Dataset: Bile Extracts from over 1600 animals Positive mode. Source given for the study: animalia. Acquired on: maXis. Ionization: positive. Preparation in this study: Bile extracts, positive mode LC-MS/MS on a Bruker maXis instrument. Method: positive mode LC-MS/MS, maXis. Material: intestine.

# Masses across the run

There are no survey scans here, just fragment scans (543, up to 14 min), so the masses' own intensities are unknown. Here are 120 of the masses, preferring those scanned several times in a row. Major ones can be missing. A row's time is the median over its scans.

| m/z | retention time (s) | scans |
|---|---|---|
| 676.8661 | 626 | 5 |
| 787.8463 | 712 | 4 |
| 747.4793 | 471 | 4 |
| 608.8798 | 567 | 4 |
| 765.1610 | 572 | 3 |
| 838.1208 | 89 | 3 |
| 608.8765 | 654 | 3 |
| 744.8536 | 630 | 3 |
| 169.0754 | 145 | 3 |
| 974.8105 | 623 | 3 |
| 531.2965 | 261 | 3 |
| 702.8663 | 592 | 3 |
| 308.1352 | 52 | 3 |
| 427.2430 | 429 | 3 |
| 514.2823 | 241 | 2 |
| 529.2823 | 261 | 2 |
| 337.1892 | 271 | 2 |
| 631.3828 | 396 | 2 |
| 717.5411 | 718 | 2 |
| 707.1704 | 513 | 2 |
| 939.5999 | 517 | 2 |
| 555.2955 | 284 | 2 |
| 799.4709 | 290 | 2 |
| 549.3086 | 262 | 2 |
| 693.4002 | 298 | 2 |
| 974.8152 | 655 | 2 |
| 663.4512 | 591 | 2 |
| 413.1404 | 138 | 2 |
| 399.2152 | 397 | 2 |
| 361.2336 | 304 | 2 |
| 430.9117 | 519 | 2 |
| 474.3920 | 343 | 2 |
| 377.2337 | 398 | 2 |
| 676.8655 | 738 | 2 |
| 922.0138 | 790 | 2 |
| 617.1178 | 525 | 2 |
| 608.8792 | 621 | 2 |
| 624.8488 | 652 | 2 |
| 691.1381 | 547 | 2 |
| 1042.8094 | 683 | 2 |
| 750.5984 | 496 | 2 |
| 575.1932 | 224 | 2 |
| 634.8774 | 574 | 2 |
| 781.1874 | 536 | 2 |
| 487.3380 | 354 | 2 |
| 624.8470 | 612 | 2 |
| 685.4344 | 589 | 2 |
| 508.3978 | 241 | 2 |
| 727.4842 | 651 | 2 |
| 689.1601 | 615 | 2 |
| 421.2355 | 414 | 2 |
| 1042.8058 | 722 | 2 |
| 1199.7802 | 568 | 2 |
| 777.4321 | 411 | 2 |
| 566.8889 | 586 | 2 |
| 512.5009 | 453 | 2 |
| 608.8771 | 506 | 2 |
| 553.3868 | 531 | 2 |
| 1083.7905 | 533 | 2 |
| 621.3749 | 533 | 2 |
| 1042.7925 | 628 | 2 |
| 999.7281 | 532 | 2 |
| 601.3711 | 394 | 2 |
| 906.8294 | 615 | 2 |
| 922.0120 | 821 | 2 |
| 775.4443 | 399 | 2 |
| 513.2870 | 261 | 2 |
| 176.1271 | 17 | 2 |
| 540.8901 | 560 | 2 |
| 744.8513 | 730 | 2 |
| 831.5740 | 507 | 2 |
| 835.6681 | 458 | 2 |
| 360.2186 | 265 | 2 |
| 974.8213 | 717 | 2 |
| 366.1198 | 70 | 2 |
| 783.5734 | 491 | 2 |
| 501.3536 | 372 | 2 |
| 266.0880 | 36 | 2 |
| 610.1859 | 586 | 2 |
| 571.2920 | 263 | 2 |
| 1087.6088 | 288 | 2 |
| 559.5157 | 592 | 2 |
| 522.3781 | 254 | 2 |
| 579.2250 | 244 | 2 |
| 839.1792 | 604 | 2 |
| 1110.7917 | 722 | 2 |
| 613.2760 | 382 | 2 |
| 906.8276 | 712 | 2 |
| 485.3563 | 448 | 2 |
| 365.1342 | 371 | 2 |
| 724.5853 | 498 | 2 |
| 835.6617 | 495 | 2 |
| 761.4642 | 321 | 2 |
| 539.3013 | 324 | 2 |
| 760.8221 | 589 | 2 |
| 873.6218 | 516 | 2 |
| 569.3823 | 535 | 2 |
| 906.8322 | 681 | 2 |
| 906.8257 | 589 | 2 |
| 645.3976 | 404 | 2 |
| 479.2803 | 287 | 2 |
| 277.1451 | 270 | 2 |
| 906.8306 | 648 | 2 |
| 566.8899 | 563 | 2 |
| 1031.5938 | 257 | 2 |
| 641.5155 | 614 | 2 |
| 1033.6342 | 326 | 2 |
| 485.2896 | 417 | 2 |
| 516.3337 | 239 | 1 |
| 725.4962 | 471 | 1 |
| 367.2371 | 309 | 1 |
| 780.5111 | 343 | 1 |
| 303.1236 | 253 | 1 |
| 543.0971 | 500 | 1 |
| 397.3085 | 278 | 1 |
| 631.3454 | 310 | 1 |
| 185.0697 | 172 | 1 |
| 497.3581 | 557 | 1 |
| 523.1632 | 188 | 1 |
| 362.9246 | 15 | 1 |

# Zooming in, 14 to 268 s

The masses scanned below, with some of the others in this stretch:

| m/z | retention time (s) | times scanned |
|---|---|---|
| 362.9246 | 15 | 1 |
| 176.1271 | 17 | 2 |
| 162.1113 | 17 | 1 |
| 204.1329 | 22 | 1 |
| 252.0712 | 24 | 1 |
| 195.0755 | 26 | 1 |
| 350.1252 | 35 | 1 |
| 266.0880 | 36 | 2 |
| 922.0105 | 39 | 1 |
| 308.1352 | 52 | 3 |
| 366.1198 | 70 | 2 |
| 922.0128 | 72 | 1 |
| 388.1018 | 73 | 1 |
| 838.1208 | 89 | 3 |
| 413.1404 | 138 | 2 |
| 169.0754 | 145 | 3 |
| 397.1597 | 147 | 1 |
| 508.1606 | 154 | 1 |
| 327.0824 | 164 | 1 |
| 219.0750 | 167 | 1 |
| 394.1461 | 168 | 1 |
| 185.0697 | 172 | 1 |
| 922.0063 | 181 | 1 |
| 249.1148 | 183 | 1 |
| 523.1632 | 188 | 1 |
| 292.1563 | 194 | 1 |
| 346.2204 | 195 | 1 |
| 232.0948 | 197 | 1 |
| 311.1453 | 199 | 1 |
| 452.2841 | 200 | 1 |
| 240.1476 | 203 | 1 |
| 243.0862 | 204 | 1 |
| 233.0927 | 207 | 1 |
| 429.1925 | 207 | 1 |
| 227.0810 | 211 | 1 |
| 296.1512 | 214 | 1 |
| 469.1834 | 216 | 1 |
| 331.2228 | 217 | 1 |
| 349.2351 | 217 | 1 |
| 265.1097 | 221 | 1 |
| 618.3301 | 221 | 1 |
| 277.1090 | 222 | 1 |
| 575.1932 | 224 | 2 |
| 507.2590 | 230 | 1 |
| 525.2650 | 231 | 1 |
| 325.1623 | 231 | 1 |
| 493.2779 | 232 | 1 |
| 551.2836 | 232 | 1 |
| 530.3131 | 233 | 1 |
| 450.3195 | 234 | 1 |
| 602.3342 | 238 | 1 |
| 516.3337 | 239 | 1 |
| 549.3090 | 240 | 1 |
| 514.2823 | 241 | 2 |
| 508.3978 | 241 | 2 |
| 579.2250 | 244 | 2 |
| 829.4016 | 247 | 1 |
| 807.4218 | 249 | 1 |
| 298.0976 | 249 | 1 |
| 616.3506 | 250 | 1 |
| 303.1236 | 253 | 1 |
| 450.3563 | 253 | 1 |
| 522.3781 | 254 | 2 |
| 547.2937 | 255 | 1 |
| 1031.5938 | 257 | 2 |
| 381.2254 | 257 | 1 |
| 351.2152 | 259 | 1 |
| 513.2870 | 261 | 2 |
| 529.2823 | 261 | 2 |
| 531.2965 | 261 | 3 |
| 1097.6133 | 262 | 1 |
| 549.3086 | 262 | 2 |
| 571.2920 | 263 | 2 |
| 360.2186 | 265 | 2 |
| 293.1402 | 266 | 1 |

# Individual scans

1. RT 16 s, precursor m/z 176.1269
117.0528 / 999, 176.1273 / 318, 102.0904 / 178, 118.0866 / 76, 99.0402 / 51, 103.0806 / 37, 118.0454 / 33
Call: Ion formula C8H18NO3+; adduct and structure open. This scan alone may not settle the call. Much of the strong signal is not assigned to this ion.

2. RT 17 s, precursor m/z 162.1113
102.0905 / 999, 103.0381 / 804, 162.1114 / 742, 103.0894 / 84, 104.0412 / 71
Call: Ion formula C7H16NO3+; adduct and structure open. Class: Organonitrogen compounds.
Annotated peaks:
  m/z 162.1114 precursor
  m/z 103.0381 C4H7O3+
  m/z 102.0905 C5H12NO+

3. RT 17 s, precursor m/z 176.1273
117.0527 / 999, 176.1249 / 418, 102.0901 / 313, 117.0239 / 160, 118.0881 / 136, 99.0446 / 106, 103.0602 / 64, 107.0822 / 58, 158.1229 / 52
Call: Tentative composition C8H18NO3+. This ion alone may not settle the call. Much of the strong signal is not assigned to this ion.

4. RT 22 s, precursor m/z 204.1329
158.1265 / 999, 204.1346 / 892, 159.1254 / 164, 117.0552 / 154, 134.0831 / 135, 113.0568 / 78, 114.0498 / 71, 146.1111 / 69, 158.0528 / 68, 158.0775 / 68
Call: Ion formula C8H18N3O3+; adduct and structure open. This scan alone may not settle the call.

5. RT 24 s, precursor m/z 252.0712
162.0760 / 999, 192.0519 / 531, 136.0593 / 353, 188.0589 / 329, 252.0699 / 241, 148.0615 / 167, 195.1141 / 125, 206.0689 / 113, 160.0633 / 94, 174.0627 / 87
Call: Tentatively 2-(9H-purin-6-ylamino)butanedioic acid, O=C(O)CC(Nc1ncnc2[nH]cnc12)C(=O)O (C9H9N5O4, [M+H]+). Class: Carboxylic acids and derivatives.
Structure candidates for C9H9N5O4 [M+H]+, most likely first:
  0.66 2-(9H-purin-6-ylamino)butanedioic acid, O=C(O)CC(Nc1ncnc2[nH]cnc12)C(=O)O
  0.34 other
Annotated peaks:
  m/z 252.0699 precursor
  m/z 192.0519 C7H6N5O2+
  m/z 162.0760 C7H8N5+
  m/z 148.0615 C6H6N5+

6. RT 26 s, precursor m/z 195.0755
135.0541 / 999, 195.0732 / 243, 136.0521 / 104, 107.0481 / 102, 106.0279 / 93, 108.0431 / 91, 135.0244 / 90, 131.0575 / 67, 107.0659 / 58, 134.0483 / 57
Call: C9H11N2O3+; most likely C9H10N2O3 as [M+H]+. No structure assigned.
Annotated peaks:
  m/z 136.0521 C8H8O2+•
  m/z 135.0541 C7H7N2O+
  m/z 108.0431 C6H6NO+
  m/z 107.0481 C7H7O+
  m/z 106.0279 C6H4NO+

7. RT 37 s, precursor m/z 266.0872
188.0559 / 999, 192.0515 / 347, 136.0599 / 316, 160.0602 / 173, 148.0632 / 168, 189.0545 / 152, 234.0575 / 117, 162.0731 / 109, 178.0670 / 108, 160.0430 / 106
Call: Tentative composition C10H12N5O4+.
Annotated peaks:
  m/z 192.0515 C7H6N5O2+
  m/z 188.0559 C8H6N5O+
  m/z 160.0602 C6H10NO4+
  m/z 148.0632 C8H8N2O+•

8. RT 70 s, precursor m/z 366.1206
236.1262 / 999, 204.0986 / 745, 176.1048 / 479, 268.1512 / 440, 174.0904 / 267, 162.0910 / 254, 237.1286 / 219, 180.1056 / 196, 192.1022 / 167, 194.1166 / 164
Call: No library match. Candidate ion formulas, none certain: C14H24NO8S+, score 0.57. If C14H24NO8S+: assigned ions: 236.1262 C13H18NO3+, 194.1166 C11H16NO2+, 192.1022 C11H14NO2+, 180.1056 C7H18NO2S+, 174.0904 C11H12NO+, 162.0910 C10H12NO+.

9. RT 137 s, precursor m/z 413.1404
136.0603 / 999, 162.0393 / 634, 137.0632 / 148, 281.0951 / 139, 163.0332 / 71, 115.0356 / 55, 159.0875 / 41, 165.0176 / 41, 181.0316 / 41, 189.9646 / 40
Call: [M+H]+ of C15H20N6O8, probably N6-Threonylcarbamoyladenosine, CC(O)C(NC(=O)Nc1ncnc2c1ncn2C1OC(CO)C(O)C1O)C(=O)O. Class: Purine nucleosides.
Structure candidates for C15H20N6O8 [M+H]+, most likely first:
  0.73 N6-Threonylcarbamoyladenosine, CC(O)C(NC(=O)Nc1ncnc2c1ncn2C1OC(CO)C(O)C1O)C(=O)O
  0.27 other
Annotated peaks:
  m/z 165.0176 C8H5O4+
  m/z 162.0393 C5H8NO5+
  m/z 159.0875 C5H11N4O2+

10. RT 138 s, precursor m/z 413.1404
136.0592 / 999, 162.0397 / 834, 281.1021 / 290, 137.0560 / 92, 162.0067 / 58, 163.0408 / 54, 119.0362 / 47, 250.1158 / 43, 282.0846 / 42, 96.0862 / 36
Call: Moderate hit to N6-Threonylcarbamoyladenosine, CC(O)C(NC(=O)Nc1ncnc2c1ncn2C1OC(CO)C(O)C1O)C(=O)O; C15H20N6O8 as [M+H]+. The formula is firmer than the structure. Class: Nucleosides, nucleotides, and analogues / Purine nucleosides.

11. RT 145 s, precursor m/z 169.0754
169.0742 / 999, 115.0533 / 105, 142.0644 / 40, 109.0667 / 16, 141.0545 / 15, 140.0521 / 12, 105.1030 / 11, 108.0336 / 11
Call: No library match. Candidate ion formulas, none certain: C11H9N2+, score 0.86. Top candidate: [M+H]+ of C11H8N2. If C11H9N2+: peaks explained: 142.0644 C10H8N+, 115.0533 C9H7+. Neutral losses: HCN to 142.0644.

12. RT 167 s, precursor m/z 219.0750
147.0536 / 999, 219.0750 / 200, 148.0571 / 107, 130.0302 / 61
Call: Tentative composition C11H11N2O3+. This scan alone may not settle the call. Much of the strong signal is not assigned to this ion.

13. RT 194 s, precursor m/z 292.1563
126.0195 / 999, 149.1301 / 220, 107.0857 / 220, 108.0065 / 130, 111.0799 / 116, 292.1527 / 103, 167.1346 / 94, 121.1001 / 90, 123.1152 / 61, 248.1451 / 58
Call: Likely the lipid FA 11:1 amide of taurine (C13H25NO4S, [M+H]+).
Annotated peaks:
  m/z 126.0195 C5H4NO3+
  m/z 121.1001 C9H13+
  m/z 111.0799 C7H11O+
  m/z 107.0857 C8H11+

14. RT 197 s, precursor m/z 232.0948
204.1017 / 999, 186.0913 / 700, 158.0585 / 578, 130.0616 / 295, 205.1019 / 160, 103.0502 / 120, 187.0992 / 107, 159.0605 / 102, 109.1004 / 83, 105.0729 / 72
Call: C13H14NO3+; most likely C13H13NO3 as [M+H]+. No structure assigned. Class: Quinolines and derivatives.
Annotated peaks:
  m/z 204.1017 C12H14NO2+
  m/z 187.0992 C12H13NO+•
  m/z 186.0913 C12H12NO+
  m/z 158.0585 C10H8NO+

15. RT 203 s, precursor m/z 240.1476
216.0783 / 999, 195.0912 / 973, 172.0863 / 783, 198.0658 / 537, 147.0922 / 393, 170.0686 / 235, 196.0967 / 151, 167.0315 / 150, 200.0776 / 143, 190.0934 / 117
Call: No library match. No confident formula. Neutral losses: C2H7N to 195.0912, C5H8 to 172.0863.

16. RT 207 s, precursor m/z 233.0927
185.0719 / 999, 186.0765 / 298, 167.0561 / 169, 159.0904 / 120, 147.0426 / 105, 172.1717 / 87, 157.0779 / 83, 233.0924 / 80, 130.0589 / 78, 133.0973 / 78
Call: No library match. Candidate ion formulas, none certain: C12H13N2O3+, score 0.13; C10H18O4P+, score 0.08.

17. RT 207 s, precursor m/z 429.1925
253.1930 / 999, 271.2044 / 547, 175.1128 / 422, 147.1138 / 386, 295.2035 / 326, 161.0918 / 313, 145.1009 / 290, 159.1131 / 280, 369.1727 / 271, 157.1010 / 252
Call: Tentative composition C21H33O7S+.
Annotated peaks:
  m/z 369.1727 C19H29O5S+
  m/z 271.2044 C19H27O+
  m/z 253.1930 C19H25+
  m/z 175.1128 C12H15O+
  m/z 157.1010 C12H13+
  m/z 145.1009 C11H13+

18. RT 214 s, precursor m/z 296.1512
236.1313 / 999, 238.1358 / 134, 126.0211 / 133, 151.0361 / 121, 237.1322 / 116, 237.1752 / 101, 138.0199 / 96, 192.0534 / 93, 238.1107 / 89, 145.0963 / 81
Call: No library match. No confident formula. Neutral losses: C2H4O2 to 236.1313.

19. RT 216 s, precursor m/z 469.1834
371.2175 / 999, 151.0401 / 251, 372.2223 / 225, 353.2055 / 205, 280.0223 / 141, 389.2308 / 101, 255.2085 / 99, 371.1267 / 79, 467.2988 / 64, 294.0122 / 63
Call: Tentative composition C21H34NaO8S+.
Annotated peaks:
  m/z 389.2308 C21H34NaO5+
  m/z 371.2175 C21H32NaO4+

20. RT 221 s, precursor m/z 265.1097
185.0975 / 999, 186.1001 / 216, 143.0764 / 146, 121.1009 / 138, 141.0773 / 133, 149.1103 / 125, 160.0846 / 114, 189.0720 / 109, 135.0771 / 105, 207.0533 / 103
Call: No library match. No confident formula. By mass alone: 121.1009 C9H13+.

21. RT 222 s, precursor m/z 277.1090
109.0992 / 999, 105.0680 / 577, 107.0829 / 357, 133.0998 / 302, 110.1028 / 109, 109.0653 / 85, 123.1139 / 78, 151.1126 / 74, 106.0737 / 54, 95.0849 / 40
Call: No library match. No confident formula. By mass alone: 151.1126 C10H15O+, 109.0653 C7H9O+.

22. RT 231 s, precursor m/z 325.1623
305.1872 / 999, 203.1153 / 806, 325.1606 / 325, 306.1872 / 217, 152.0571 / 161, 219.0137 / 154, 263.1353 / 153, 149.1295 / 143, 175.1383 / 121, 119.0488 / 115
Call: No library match. No confident formula. Neutral losses: C6H8O6 to 149.1295.

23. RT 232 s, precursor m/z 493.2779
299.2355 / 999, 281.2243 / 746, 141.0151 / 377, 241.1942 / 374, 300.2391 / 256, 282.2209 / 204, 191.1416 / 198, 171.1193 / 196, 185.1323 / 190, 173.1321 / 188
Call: Ion formula C27H41O8+; adduct and structure open.
Annotated peaks:
  m/z 299.2355 C21H31O+
  m/z 281.2243 C21H29+
  m/z 241.1942 C18H25+
  m/z 191.1416 C13H19O+
  m/z 185.1323 C14H17+
  m/z 173.1321 C13H17+

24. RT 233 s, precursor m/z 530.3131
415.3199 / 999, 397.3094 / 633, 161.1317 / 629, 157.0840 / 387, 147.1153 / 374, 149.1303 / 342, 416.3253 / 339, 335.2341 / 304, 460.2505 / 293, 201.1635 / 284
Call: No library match. No confident formula.

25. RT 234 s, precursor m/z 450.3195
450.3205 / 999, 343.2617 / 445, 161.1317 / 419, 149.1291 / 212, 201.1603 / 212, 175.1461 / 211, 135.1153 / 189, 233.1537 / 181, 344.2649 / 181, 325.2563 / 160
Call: Ion formula C26H44NO5+; adduct and structure open.

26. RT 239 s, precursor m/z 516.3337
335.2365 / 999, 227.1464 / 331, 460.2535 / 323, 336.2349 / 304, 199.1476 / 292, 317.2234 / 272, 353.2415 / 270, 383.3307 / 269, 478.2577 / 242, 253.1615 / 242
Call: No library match. No confident formula.

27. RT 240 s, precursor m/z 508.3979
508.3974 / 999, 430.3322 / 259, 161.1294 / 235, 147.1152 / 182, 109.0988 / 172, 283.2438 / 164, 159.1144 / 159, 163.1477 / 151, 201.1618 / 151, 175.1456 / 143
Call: Tentative composition C30H54NO5+. This scan alone may not settle the call.

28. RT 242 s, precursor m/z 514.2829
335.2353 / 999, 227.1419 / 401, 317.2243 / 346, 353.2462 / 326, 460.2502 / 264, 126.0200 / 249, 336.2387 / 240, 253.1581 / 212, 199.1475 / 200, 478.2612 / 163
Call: [M+H]+ of C26H43NO7S, probably 7-oxo-taurodeoxycholate, CC(CCC(=O)NCCS(=O)(=O)O)C1CCC2C3C(=O)CC4CC(O)CCC4(C)C3CC(O)C12C. Class: Steroids and steroid derivatives.
Structure candidates for C26H43NO7S [M+H]+, most likely first:
  0.70 7-oxo-taurodeoxycholate, CC(CCC(=O)NCCS(=O)(=O)O)C1CCC2C3C(=O)CC4CC(O)CCC4(C)C3CC(O)C12C
  0.30 other
Annotated peaks:
  m/z 478.2612 C26H40NO5S+
  m/z 460.2502 C26H38NO4S+
  m/z 353.2462 C24H33O2+
  m/z 335.2353 C24H31O+
  m/z 317.2243 C24H29+
  m/z 253.1581 C18H21O+
  m/z 227.1419 C16H19O+
  m/z 199.1475 C15H19+

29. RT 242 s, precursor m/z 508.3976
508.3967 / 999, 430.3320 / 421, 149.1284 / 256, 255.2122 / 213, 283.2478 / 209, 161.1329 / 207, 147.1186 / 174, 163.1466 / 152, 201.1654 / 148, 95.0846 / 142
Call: Tentative composition C30H54NO5+.

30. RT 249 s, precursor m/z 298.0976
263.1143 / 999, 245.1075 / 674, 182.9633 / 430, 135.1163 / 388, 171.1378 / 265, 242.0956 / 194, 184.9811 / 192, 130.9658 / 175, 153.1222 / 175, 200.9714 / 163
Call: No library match. No confident formula.

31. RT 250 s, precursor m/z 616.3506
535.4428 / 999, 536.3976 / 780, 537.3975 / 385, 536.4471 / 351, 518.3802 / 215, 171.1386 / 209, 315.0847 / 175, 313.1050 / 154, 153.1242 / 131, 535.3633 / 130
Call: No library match. No confident formula. Neutral losses: SO3 to 536.3976. By mass alone: 171.1386 C10H19O2+.

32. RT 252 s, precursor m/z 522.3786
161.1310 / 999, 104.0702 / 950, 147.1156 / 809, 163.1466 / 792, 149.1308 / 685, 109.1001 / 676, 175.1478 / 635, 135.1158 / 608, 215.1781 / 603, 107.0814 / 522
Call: Tentative composition C30H52NO6+.
Annotated peaks:
  m/z 215.1781 C16H23+
  m/z 175.1478 C13H19+
  m/z 163.1466 C12H19+
  m/z 161.1310 C12H17+
  m/z 147.1156 C11H15+
  m/z 135.1158 C10H15+
  m/z 109.1001 C8H13+
  m/z 104.0702 C4H10NO2+

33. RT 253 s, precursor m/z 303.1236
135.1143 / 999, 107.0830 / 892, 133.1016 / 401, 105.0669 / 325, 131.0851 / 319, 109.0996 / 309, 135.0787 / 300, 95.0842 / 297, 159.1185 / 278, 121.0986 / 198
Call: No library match. No confident formula. By mass alone: 133.1016 C10H13+, 131.0851 C10H11+.

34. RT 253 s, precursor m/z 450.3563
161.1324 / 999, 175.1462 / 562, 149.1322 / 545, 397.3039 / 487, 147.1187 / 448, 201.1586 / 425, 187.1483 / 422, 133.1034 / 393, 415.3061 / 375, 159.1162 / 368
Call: Ion formula C27H48NO4+; adduct and structure open. Much of the strong signal is not assigned to this ion.

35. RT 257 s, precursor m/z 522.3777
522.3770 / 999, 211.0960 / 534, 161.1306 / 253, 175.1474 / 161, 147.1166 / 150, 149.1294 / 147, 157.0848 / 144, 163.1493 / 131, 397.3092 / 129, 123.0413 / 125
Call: Tentative composition C30H52NO6+.
Annotated peaks:
  m/z 522.3770 precursor
  m/z 397.3092 C27H41O2+
  m/z 211.0960 C11H15O4+
  m/z 175.1474 C13H19+
  m/z 157.0848 C8H13O3+
  m/z 147.1166 C11H15+

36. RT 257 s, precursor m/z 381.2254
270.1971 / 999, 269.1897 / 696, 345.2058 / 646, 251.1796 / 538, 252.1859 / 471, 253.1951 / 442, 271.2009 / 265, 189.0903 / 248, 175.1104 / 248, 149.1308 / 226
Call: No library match. No confident formula. Neutral losses: 2 H2O to 345.2058.

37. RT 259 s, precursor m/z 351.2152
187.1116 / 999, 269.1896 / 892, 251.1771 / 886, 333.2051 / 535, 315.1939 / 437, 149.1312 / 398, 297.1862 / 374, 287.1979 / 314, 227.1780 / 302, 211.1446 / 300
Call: Ion formula C20H31O5+; adduct and structure open.
Annotated peaks:
  m/z 333.2051 C20H29O4+
  m/z 315.1939 C20H27O3+
  m/z 297.1862 C20H25O2+
  m/z 287.1979 C19H27O2+
  m/z 269.1896 C19H25O+
  m/z 251.1771 C19H23+
  m/z 227.1780 C17H23+
  m/z 187.1116 C13H15O+
  m/z 149.1312 C11H17+

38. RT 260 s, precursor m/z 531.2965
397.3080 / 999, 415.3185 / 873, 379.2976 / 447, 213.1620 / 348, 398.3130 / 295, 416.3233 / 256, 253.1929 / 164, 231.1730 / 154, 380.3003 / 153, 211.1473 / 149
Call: Tentative composition C27H47O8S+. This scan alone may not settle the call. Much of the strong signal is not assigned to this ion.

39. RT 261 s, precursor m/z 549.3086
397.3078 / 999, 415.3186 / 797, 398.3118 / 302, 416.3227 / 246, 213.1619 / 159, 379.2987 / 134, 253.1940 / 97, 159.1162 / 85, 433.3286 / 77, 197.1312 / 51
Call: Ion formula C27H49O9S+; adduct and structure open. This scan alone may not settle the call. Much of the strong signal is not assigned to this ion.

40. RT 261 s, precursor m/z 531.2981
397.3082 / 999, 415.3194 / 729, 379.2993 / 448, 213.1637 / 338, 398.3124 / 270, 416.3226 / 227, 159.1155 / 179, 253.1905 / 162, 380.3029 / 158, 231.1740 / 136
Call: Tentative composition C27H47O8S+. This scan alone may not settle the call. Much of the strong signal is not assigned to this ion.

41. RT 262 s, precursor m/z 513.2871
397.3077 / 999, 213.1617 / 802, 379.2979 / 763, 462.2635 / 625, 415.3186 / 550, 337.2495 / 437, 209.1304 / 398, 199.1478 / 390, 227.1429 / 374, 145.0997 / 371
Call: Ion formula C27H45O7S+; adduct and structure open. Class: Steroids and steroid derivatives.
Annotated peaks:
  m/z 415.3186 C27H43O3+
  m/z 337.2495 C24H33O+
  m/z 227.1429 C16H19O+
  m/z 213.1617 C16H21+
  m/z 199.1478 C15H19+
  m/z 145.0997 C11H13+

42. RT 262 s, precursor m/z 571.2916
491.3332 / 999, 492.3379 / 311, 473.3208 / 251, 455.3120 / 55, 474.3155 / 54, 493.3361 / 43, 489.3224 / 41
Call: C27H48NaO9S+; most likely C27H48O9S as [M+Na]+. No structure assigned. Class: Steroids and steroid derivatives.
Annotated peaks:
  m/z 491.3332 C27H48NaO6+
  m/z 473.3208 C27H46NaO5+

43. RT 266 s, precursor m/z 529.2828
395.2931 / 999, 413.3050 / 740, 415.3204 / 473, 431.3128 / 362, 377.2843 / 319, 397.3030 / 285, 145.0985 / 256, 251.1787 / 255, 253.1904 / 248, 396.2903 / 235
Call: Ion formula C27H45O8S+; adduct and structure open. Class: Steroids and steroid derivatives.
Annotated peaks:
  m/z 431.3128 C27H43O4+
  m/z 413.3050 C24H45O3S+
  m/z 377.2843 C24H41OS+
  m/z 251.1787 C19H23+

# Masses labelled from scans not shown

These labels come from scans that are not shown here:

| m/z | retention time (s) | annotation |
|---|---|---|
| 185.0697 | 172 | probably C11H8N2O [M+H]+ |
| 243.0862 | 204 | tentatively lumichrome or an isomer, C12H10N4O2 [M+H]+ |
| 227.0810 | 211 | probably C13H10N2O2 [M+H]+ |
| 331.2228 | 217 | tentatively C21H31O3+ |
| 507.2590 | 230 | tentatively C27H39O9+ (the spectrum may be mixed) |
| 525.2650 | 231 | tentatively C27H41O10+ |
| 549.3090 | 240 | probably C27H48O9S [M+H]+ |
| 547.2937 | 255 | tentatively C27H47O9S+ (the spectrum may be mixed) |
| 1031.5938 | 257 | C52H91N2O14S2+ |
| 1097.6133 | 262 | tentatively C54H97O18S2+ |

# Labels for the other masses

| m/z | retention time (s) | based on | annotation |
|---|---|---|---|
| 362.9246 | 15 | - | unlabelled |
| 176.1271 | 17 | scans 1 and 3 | probably C8H18NO3+ (the spectrum may be mixed) |
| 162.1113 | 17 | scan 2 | C7H16NO3+ |
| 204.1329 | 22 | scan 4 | probably C8H18N3O3+ |
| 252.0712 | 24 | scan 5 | tentatively 2-(9H-purin-6-ylamino)butanedioic acid, C9H9N5O4 [M+H]+ |
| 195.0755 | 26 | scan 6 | probably C9H10N2O3 [M+H]+ |
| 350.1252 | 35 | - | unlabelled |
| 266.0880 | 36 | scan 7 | tentatively C10H12N5O4+ |
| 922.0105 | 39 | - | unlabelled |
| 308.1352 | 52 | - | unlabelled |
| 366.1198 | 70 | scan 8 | unlabelled |
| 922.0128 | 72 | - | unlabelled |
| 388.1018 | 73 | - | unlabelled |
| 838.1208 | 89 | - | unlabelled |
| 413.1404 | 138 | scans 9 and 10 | likely N6-Threonylcarbamoyladenosine, C15H20N6O8 [M+H]+ |
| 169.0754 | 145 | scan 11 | unlabelled |
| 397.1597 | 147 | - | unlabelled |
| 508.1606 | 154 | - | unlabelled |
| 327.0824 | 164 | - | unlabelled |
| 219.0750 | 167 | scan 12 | tentatively C11H11N2O3+ (the spectrum may be mixed) |
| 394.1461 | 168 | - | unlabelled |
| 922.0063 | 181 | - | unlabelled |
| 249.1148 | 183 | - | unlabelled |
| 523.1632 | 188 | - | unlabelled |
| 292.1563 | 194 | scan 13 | likely FA 11:1 amide of taurine, C13H25NO4S [M+H]+ |
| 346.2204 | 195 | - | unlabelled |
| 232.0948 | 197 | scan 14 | probably C13H13NO3 [M+H]+ |
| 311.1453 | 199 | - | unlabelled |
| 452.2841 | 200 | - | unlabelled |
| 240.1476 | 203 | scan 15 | unlabelled |
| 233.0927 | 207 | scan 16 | unlabelled |
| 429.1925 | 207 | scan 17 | tentatively C21H33O7S+ |
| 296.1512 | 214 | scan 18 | unlabelled |
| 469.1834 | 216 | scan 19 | tentatively C21H34NaO8S+ |
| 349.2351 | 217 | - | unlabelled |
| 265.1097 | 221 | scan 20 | unlabelled |
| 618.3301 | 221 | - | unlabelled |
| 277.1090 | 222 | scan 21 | unlabelled |
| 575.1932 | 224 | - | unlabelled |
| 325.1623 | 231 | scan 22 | unlabelled |
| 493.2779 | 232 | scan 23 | C27H41O8+ |
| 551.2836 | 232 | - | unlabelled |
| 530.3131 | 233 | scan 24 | unlabelled |
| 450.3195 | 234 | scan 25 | probably C26H44NO5+ |
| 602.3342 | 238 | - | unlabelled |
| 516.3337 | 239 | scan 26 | unlabelled |
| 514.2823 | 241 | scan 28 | likely 7-oxo-taurodeoxycholate, C26H43NO7S [M+H]+ |
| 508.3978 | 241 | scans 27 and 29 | tentatively C30H54NO5+ |
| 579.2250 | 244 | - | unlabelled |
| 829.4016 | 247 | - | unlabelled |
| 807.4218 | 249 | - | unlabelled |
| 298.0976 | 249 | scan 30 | unlabelled |
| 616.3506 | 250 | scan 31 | unlabelled |
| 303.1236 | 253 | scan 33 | unlabelled |
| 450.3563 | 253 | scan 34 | probably C27H48NO4+ (the spectrum may be mixed) |
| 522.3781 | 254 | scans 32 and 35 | tentatively C30H52NO6+ |
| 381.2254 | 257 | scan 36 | unlabelled |
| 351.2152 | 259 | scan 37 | C20H31O5+ |
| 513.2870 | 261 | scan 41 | C27H45O7S+ |
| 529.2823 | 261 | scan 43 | C27H45O8S+ |
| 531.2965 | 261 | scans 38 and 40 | tentatively C27H47O8S+ (the spectrum may be mixed) |
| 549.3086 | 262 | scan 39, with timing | probably [M+H]+ of the molecule that gives 571.2920 (C27H48O9S) |
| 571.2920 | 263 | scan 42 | probably C27H48O9S [M+Na]+ |
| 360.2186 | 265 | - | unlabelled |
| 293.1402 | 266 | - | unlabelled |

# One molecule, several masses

- At 263 s, 2 masses probably come from one molecule, C27H48O9S: 571.2920 [M+Na]+ and 549.3086 [M+H]+.